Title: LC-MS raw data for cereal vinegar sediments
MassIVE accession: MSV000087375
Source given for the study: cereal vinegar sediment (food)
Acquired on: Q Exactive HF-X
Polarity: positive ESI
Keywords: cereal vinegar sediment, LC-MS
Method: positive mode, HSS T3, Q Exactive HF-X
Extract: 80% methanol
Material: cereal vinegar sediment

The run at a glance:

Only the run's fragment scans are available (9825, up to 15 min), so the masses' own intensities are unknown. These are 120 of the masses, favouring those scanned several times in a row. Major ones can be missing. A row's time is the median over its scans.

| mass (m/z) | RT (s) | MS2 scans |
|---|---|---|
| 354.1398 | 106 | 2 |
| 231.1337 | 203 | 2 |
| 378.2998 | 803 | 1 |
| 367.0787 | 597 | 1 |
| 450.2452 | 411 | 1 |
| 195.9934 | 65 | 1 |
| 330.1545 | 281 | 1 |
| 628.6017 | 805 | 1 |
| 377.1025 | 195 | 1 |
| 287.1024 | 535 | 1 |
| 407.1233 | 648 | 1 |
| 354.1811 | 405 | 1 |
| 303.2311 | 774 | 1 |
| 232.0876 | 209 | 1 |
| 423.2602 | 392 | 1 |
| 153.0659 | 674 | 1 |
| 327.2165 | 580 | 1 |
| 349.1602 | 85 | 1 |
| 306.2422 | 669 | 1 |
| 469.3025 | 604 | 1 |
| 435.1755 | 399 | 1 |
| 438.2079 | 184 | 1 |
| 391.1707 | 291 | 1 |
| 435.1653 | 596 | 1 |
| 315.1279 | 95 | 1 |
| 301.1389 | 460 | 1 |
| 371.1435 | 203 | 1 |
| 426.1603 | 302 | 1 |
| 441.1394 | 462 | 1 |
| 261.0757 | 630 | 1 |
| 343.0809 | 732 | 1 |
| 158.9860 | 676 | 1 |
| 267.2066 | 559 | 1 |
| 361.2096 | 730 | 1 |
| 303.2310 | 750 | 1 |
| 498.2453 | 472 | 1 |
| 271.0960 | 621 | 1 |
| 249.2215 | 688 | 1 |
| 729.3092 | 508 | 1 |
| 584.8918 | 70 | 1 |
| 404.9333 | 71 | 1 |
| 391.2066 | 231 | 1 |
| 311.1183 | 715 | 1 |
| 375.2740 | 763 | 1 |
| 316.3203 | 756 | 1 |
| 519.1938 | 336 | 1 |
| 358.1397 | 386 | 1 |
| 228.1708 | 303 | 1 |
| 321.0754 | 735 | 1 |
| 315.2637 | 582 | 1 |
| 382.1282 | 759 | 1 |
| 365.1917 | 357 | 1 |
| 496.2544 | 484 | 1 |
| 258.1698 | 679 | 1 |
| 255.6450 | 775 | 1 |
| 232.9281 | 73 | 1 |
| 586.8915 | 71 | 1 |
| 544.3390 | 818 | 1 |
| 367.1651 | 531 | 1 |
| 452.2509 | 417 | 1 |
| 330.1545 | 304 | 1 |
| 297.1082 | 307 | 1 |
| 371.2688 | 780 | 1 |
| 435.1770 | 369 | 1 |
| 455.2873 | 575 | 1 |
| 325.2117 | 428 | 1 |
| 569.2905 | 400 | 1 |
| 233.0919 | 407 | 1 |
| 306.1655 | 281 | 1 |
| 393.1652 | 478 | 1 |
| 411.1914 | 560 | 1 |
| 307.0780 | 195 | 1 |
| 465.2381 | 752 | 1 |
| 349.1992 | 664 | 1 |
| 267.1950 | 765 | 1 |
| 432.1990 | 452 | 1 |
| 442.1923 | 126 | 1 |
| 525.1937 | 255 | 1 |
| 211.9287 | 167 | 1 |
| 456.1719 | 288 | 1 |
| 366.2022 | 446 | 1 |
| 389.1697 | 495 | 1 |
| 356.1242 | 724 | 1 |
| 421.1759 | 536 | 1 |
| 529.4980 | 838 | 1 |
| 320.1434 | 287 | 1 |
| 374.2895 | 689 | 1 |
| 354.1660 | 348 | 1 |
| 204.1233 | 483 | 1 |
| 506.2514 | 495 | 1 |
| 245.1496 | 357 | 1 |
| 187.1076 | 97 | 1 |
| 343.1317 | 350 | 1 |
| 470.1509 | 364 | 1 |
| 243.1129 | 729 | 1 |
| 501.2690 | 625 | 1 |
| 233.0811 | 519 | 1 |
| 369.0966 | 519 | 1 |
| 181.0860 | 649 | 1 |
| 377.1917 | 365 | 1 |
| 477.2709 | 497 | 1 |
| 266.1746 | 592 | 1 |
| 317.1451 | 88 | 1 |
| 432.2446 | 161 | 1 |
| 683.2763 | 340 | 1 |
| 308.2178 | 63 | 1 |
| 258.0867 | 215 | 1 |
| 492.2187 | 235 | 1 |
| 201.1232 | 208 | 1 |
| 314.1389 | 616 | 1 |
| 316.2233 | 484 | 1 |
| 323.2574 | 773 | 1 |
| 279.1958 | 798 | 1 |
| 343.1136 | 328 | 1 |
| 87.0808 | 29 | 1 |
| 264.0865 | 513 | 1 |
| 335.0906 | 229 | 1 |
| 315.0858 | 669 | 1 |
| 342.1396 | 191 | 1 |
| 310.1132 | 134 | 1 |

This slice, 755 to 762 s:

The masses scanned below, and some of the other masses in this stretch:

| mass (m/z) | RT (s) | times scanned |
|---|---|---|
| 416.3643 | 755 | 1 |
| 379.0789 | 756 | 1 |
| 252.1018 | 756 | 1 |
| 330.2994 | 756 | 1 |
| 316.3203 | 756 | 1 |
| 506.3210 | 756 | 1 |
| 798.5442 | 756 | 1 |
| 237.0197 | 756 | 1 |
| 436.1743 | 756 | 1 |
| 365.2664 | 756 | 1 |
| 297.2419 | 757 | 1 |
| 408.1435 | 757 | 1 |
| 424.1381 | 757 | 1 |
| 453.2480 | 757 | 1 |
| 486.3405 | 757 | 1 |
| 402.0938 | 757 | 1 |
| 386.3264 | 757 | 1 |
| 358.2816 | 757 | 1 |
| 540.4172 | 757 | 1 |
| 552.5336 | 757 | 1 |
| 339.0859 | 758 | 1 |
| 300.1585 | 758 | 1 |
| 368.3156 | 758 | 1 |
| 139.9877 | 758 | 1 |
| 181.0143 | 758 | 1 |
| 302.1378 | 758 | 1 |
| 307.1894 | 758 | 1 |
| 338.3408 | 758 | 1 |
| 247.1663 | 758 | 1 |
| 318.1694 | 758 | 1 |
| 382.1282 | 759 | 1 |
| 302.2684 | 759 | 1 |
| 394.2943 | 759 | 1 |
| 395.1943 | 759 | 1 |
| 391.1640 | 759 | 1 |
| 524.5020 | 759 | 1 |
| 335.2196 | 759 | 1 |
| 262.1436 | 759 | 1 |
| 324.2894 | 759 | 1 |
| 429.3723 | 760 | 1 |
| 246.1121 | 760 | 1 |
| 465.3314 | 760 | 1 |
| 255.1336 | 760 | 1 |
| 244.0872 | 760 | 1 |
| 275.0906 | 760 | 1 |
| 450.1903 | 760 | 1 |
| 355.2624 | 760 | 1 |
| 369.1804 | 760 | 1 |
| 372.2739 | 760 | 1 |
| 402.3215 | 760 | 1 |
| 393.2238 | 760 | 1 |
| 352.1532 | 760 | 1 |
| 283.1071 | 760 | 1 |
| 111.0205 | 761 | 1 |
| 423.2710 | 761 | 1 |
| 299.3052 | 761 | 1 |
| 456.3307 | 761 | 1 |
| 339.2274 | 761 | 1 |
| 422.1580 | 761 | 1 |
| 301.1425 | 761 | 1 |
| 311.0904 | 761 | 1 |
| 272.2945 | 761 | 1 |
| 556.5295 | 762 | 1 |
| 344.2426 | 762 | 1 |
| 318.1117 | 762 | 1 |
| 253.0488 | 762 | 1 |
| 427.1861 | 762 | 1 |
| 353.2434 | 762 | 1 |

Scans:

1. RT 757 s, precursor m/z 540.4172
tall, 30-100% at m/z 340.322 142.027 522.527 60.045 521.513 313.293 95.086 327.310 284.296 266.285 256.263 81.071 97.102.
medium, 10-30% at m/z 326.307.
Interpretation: Ion formula probably C31H59NO4P+.

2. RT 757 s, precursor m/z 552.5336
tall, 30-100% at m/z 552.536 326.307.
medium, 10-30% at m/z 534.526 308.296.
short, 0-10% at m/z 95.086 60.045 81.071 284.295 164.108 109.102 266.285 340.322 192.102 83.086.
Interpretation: Tentatively the lipid Cer 35:0;O3 (C35H71NO4, [M+H-H2O]+).
Annotated peaks:
60.045 C2H6NO+
81.071 C6H9+
83.086 C6H11+
95.086 C7H11+
109.102 C8H13+
164.108 C10H14NO+
266.285 C18H36N+
308.296 C20H38NO+
326.307 C20H40NO2+
340.322 C21H42NO2+
534.526 C35H68NO2+ (loss of H2O)
552.536 C35H70NO3+ (precursor)

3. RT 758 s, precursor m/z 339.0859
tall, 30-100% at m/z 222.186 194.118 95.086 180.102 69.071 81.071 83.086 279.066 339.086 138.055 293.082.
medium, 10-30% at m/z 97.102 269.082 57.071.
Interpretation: Ion formula probably C19H15O6+.

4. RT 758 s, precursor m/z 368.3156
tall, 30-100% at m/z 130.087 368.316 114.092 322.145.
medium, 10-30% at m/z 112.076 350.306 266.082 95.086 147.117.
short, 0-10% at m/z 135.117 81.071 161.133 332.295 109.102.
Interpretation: Likely formula C22H41NO3 ([M+H]+, ion C22H42NO3+).
Annotated peaks:
81.071 C6H9+
95.086 C7H11+
109.102 C8H13+
112.076 C6H10NO+
114.092 C6H12NO+
130.087 C6H12NO2+
135.117 C10H15+
147.117 C11H15+
161.133 C12H17+
350.306 C22H40NO2+ (loss of H2O)
368.316 C22H42NO3+ (precursor)

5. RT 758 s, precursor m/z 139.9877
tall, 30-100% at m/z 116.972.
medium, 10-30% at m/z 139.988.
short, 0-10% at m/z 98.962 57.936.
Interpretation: Likely inorganic or metal-containing ion.

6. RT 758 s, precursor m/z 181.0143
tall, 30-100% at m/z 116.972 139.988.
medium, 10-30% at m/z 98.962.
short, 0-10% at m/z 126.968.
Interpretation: Likely inorganic or metal-containing ion.

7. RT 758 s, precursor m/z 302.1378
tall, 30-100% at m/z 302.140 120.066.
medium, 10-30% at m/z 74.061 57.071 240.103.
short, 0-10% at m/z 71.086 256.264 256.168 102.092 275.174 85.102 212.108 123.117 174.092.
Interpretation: The ion is C17H20NO4+.
Annotated peaks:
57.071 C4H9+
71.086 C5H11+
74.061 C3H8NO+
85.102 C6H13+
102.092 C5H12NO+
120.066 C4H10NO3+ (loss of C13H10O)
123.117 C9H15+ (loss of C8H5NO4)
174.092 C11H12NO+ (loss of C6H8O3)
212.108 C14H14NO+ (loss of C3H6O3)
240.103 C15H14NO2+ (loss of C2H6O2)
302.140 C17H20NO4+ (precursor)

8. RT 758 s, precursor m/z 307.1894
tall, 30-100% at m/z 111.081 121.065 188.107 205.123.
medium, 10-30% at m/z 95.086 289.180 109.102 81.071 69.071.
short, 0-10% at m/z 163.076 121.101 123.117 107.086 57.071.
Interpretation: Mass differences fit H2O to 289.180. Low-mass fragments fit 123.117 C9H15+, 121.101 C9H13+, 121.065 C8H9O+, 111.081 C7H11O+, 109.102 C8H13+, 107.086 C8H11+, 95.086 C7H11+, 81.071 C6H9+, 69.071 C5H9+, 57.071 C4H9+. No formula scored well. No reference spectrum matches.

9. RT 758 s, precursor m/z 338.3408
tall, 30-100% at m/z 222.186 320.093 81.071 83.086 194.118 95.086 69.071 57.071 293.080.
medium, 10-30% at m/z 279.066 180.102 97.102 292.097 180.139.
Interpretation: Ion formula probably C22H44NO+. This scan alone may not settle the call.

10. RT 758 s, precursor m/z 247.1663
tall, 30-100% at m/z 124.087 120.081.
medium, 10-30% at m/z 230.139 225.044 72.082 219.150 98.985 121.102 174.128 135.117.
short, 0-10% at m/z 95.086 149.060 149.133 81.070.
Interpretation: Ion formula probably C12H19N6+. This spectrum alone may not be enough to confirm it.
Annotated peaks:
72.082 C4H10N+ (loss of C8H9N5)
81.070 C6H9+ (loss of C6H10N6)
95.086 C7H11+ (loss of C5H8N6)
120.081 C8H10N+ (loss of C4H9N5)
124.087 C6H10N3+ (loss of C6H9N3)

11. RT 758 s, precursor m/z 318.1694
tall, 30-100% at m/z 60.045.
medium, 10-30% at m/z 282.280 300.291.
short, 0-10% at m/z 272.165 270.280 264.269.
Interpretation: The ion is C18H24NO4+.
Annotated peaks:
60.045 C2H6NO+
272.165 C17H22NO2+ (loss of CH2O2)

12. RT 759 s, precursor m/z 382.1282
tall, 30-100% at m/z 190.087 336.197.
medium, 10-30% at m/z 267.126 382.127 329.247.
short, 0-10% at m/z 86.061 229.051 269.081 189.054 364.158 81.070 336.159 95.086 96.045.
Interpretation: Ion formula probably C21H20NO6+. This scan alone may not settle the call.
Annotated peaks:
81.070 C6H9+
86.061 C4H8NO+
95.086 C7H11+
96.045 C5H6NO+
190.087 C11H12NO2+ (loss of C10H8O4)
229.051 C13H9O4+ (loss of C8H11NO2)
267.126 C17H17NO2+•
382.127 C21H20NO6+ (precursor)

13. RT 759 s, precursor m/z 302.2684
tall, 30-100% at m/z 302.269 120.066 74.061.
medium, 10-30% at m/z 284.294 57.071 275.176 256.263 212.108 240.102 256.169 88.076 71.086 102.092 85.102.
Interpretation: Likely CCCCCCCCCCCCCNC(C(=O)O)C(C)O or a close isomer (C17H35NO3, [M+H]+).
Structure candidates for C17H35NO3 [M+H]+, most likely first:
CCCCCCCCCCCCCNC(C(=O)O)C(C)O, p=0.16
something else, p=0.84
Annotated peaks:
57.071 C4H9+
71.086 C5H11+
74.061 C3H8NO+
85.102 C6H13+
88.076 C4H10NO+
102.092 C5H12NO+
120.066 C4H10NO3+ (loss of C13H26)
302.269 C17H36NO3+ (precursor)

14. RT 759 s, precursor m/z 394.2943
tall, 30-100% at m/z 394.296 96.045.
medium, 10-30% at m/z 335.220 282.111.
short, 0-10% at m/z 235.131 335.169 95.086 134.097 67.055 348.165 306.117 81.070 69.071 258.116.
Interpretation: Low-mass fragments fit 134.097 C9H12N+, 96.045 C5H6NO+, 95.086 C7H11+, 81.070 C6H9+, 67.055 C5H7+. No formula scored well. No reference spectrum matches.

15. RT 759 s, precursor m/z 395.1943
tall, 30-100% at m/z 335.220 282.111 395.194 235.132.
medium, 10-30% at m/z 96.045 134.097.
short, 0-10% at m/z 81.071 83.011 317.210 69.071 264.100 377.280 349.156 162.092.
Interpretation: Low-mass fragments fit 134.097 C9H12N+, 96.045 C5H6NO+, 81.071 C6H9+. No formula scored well. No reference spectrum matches.

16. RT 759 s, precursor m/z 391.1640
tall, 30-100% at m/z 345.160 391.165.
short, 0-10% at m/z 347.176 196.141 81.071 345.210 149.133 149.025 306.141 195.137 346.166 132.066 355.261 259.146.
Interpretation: Mass differences fit CH2O2 to 345.160. Low-mass fragments fit 81.071 C6H9+. Ranked ion formulas (unconfirmed): C23H23N2O4+, score 0.34. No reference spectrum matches.

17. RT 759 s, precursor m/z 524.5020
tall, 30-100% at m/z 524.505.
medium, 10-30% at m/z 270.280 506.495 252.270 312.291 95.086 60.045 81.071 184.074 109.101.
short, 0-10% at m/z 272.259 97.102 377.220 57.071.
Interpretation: Level 4: C33H65NO3 | [M+H]+.
Annotated peaks:
57.071 C4H9+
60.045 C2H6NO+
81.071 C6H9+
95.086 C7H11+
97.102 C7H13+
109.101 C8H13+
252.270 C17H34N+
270.280 C17H36NO+
272.259 C16H34NO2+
312.291 C19H38NO2+
506.495 C33H64NO2+ (loss of H2O)
524.505 C33H66NO3+ (precursor)

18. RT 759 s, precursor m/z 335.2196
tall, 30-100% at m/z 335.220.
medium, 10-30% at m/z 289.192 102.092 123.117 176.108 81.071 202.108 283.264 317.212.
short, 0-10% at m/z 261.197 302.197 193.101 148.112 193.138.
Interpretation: Low-mass fragments fit 123.117 C9H15+, 102.092 C5H12NO+, 81.071 C6H9+. No formula scored well. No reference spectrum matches.

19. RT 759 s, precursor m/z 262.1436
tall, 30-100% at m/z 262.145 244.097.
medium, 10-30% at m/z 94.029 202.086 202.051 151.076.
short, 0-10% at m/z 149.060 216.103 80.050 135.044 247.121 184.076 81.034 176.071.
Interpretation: The ion is C15H20NO3+.
Annotated peaks:
80.050 C5H6N+ (loss of C10H14O3)
81.034 C5H5O+ (loss of C10H15NO2)
94.029 C5H4NO+ (loss of C10H16O2)
135.044 C8H7O2+ (loss of C7H13NO)
149.060 C9H9O2+ (loss of C6H11NO)
151.076 C9H11O2+ (loss of C6H9NO)
176.071 C10H10NO2+ (loss of C5H10O)
184.076 C12H10NO+
202.086 C12H12NO2+ (loss of C3H8O)
216.103 C13H14NO2+ (loss of C2H6O)
262.145 C15H20NO3+ (precursor)

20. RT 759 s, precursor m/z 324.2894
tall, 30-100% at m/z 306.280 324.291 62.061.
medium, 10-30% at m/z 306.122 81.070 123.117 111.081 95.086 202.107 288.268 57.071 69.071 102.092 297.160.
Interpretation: The ion is C20H38NO2+.
Annotated peaks:
57.071 C4H9+
62.061 C2H8NO+
69.071 C5H9+
81.070 C6H9+
95.086 C7H11+
102.092 C5H12NO+
111.081 C7H11O+
123.117 C9H15+
306.280 C20H36NO+ (loss of H2O)
324.291 C20H38NO2+ (precursor)

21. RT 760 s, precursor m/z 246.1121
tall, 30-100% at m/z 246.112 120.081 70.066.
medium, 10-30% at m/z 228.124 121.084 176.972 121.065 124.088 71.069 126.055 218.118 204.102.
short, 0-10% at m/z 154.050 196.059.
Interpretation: Mass differences fit CO to 218.118, C2H2O to 204.102. Low-mass fragments fit 124.088 C6H10N3+, 121.065 C8H9O+, 120.081 C8H10N+, 70.066 C4H8N+. Commonly read as 120.081 (phenylalanine immonium), 70.066 (proline immonium), though other structures fit. No formula scored well. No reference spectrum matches.

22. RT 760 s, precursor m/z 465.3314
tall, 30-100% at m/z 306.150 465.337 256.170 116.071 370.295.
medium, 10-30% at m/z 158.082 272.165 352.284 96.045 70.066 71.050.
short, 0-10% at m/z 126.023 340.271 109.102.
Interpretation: Low-mass fragments fit 158.082 C7H12NO3+, 116.071 C5H10NO2+, 96.045 C5H6NO+, 71.050 C4H7O+, 70.066 C4H8N+. No formula scored well. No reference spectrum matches.

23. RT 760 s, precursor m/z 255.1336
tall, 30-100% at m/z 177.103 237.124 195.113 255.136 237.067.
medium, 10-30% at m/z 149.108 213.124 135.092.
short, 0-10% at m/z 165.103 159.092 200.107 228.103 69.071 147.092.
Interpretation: Likely formula C12H18N2O4 ([M+H]+, ion C12H19N2O4+).
Annotated peaks:
69.071 C5H9+ (loss of C7H10N2O4)
135.092 C8H11N2+ (loss of C4H8O4)
147.092 C9H11N2+ (loss of C3H8O4)
149.108 C9H13N2+ (loss of C3H6O4)
159.092 C10H11N2+
165.103 C9H13N2O+ (loss of C3H6O3)
177.103 C10H13N2O+ (loss of C2H6O3)
195.113 C10H15N2O2+ (loss of C2H4O2)
213.124 C10H17N2O3+ (loss of C2H2O)
237.124 C12H17N2O3+ (loss of H2O)
255.136 C12H19N2O4+ (precursor)

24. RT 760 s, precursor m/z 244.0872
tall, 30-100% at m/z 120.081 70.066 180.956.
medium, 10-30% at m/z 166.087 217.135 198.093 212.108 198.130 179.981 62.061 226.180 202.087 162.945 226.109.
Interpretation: Low-mass fragments fit 120.081 C8H10N+, 70.066 C4H8N+, 62.061 C2H8NO+. Commonly read as 120.081 (phenylalanine immonium), 70.066 (proline immonium), though other structures fit. No formula scored well. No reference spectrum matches.

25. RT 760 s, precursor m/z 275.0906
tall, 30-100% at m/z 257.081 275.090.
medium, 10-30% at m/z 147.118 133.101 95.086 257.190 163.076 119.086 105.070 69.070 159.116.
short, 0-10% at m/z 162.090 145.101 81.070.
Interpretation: Mass differences fit H2O to 257.081. Low-mass fragments fit 147.118 C11H15+, 133.101 C10H13+, 119.086 C9H11+, 105.070 C8H9+, 95.086 C7H11+, 81.070 C6H9+, 69.070 C5H9+. No formula scored well. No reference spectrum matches.

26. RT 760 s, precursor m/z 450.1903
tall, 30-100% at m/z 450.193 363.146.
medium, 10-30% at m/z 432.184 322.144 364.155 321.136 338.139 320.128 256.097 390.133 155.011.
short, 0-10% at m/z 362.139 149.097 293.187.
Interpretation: Ion formula probably C26H28NO6+.

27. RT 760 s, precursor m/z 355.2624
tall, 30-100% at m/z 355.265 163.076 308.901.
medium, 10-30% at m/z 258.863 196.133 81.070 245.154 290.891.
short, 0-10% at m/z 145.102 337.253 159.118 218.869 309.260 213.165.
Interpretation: Likely formula C24H38O4 ([M+H-2H2O]+, ion C24H35O2+).
Annotated peaks:
81.070 C6H9+
145.102 C11H13+
159.118 C12H15+ (loss of C12H20O2)
163.076 C10H11O2+ (loss of C14H24)
213.165 C16H21+ (loss of C8H14O2)
245.154 C16H21O2+ (loss of C8H14)
309.260 C23H33+ (loss of CH2O2)
337.253 C24H33O+ (loss of H2O)
355.265 C24H35O2+ (precursor)

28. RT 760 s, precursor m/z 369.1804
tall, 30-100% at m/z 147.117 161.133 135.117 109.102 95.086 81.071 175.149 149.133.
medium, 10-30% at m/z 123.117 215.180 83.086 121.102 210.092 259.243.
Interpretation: Ranked ion formulas (unconfirmed): C21H25N2O4+, score 0.75. The first would be C21H24N2O4 as [M+H]+. If C21H25N2O4+: peaks explained: 210.092 C14H12NO+, 175.149 C13H19+, 161.133 C12H17+, 149.133 C11H17+, 147.117 C11H15+, 135.117 C10H15+, 123.117 C9H15+, 121.102 C9H13+, 109.102 C8H13+, 95.086 C7H11+, 83.086 C6H11+, 81.071 C6H9+. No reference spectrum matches.

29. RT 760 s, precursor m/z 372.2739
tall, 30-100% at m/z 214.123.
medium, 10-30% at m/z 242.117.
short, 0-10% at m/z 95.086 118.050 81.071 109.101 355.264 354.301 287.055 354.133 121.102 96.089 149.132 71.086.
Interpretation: Ion formula probably C20H38NO5+. Another ion of the same compound would help confirm this. Some main peaks are unassigned, so the spectrum may be mixed.

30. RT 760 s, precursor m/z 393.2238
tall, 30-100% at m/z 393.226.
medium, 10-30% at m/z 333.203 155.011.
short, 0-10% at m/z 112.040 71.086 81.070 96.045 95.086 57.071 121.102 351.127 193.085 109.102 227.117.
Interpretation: Low-mass fragments fit 121.102 C9H13+, 112.040 C5H6NO2+, 96.045 C5H6NO+, 95.086 C7H11+, 81.070 C6H9+, 71.086 C5H11+, 57.071 C4H9+. No formula scored well. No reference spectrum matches.

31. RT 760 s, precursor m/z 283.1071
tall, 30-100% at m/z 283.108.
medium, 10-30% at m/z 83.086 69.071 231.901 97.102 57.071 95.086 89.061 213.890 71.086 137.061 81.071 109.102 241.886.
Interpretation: Low-mass fragments fit 137.061 C8H9O2+, 109.102 C8H13+, 97.102 C7H13+, 95.086 C7H11+, 89.061 C4H9O2+, 83.086 C6H11+, 81.071 C6H9+, 71.086 C5H11+, 69.071 C5H9+, 57.071 C4H9+. Commonly read as 89.061 (polyethylene glycol unit), though other structures fit. No formula scored well. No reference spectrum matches.

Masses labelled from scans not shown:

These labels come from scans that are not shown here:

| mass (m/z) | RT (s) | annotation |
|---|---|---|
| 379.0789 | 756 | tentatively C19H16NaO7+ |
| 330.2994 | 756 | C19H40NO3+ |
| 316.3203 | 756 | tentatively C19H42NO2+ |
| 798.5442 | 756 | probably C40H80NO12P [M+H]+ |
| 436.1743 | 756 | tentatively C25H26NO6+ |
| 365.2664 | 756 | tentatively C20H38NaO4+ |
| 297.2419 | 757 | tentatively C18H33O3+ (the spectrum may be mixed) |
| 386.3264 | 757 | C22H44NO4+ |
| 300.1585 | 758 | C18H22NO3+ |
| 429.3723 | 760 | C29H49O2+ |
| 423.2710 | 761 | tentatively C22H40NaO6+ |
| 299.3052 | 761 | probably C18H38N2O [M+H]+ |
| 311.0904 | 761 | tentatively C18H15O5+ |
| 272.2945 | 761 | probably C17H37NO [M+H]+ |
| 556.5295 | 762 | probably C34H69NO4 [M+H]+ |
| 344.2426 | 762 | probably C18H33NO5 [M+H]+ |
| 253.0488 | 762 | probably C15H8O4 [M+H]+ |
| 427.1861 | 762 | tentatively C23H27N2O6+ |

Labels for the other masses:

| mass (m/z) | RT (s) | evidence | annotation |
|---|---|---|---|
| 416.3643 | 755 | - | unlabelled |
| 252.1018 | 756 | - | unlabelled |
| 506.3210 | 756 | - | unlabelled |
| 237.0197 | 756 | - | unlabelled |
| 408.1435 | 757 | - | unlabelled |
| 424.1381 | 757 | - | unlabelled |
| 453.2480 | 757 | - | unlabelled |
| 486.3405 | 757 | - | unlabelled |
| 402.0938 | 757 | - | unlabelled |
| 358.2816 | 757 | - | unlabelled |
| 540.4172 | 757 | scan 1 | tentatively C31H59NO4P+ |
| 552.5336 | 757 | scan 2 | tentatively Cer 35:0;O3, C35H71NO4 [M+H-H2O]+ |
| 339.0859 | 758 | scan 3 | tentatively C19H15O6+ |
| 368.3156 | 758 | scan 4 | probably C22H41NO3 [M+H]+ |
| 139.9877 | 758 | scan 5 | probably an inorganic or metal-containing ion |
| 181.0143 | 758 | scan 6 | probably an inorganic or metal-containing ion |
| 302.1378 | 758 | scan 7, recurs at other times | C17H20NO4+ (perhaps background, or a peak's tail) |
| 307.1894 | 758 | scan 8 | unlabelled |
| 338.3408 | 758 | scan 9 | tentatively C22H44NO+ |
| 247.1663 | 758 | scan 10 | tentatively C12H19N6+ |
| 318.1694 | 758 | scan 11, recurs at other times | C18H24NO4+ (perhaps background, or a peak's tail) |
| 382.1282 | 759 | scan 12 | tentatively C21H20NO6+ |
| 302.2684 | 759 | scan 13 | likely CCCCCCCCCCCCCNC(C(=O)O)C(C)O or an isomer, C17H35NO3 [M+H]+ |
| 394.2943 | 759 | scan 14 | unlabelled |
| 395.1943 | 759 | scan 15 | unlabelled |
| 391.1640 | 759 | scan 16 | unlabelled |
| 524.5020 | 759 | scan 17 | probably C33H65NO3 [M+H]+ |
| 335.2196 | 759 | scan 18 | unlabelled |
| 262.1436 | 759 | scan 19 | C15H20NO3+ |
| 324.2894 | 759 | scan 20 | C20H38NO2+ |
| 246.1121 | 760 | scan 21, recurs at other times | unlabelled (perhaps background, or a peak's tail) |
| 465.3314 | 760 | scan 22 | unlabelled |
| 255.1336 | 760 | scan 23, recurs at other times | probably C12H18N2O4 [M+H]+ (perhaps background, or a peak's tail) |
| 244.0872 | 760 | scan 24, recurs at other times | unlabelled (perhaps background, or a peak's tail) |
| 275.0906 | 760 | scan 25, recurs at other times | unlabelled (perhaps background, or a peak's tail) |
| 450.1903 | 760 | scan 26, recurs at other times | tentatively C26H28NO6+ (perhaps background, or a peak's tail) |
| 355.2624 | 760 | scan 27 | probably C24H38O4 [M+H-2H2O]+ |
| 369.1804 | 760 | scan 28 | unlabelled |
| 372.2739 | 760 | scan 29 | tentatively C20H38NO5+ (the spectrum may be mixed) |
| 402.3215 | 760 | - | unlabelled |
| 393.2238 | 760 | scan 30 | unlabelled |
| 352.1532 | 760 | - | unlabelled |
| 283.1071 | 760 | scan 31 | unlabelled |
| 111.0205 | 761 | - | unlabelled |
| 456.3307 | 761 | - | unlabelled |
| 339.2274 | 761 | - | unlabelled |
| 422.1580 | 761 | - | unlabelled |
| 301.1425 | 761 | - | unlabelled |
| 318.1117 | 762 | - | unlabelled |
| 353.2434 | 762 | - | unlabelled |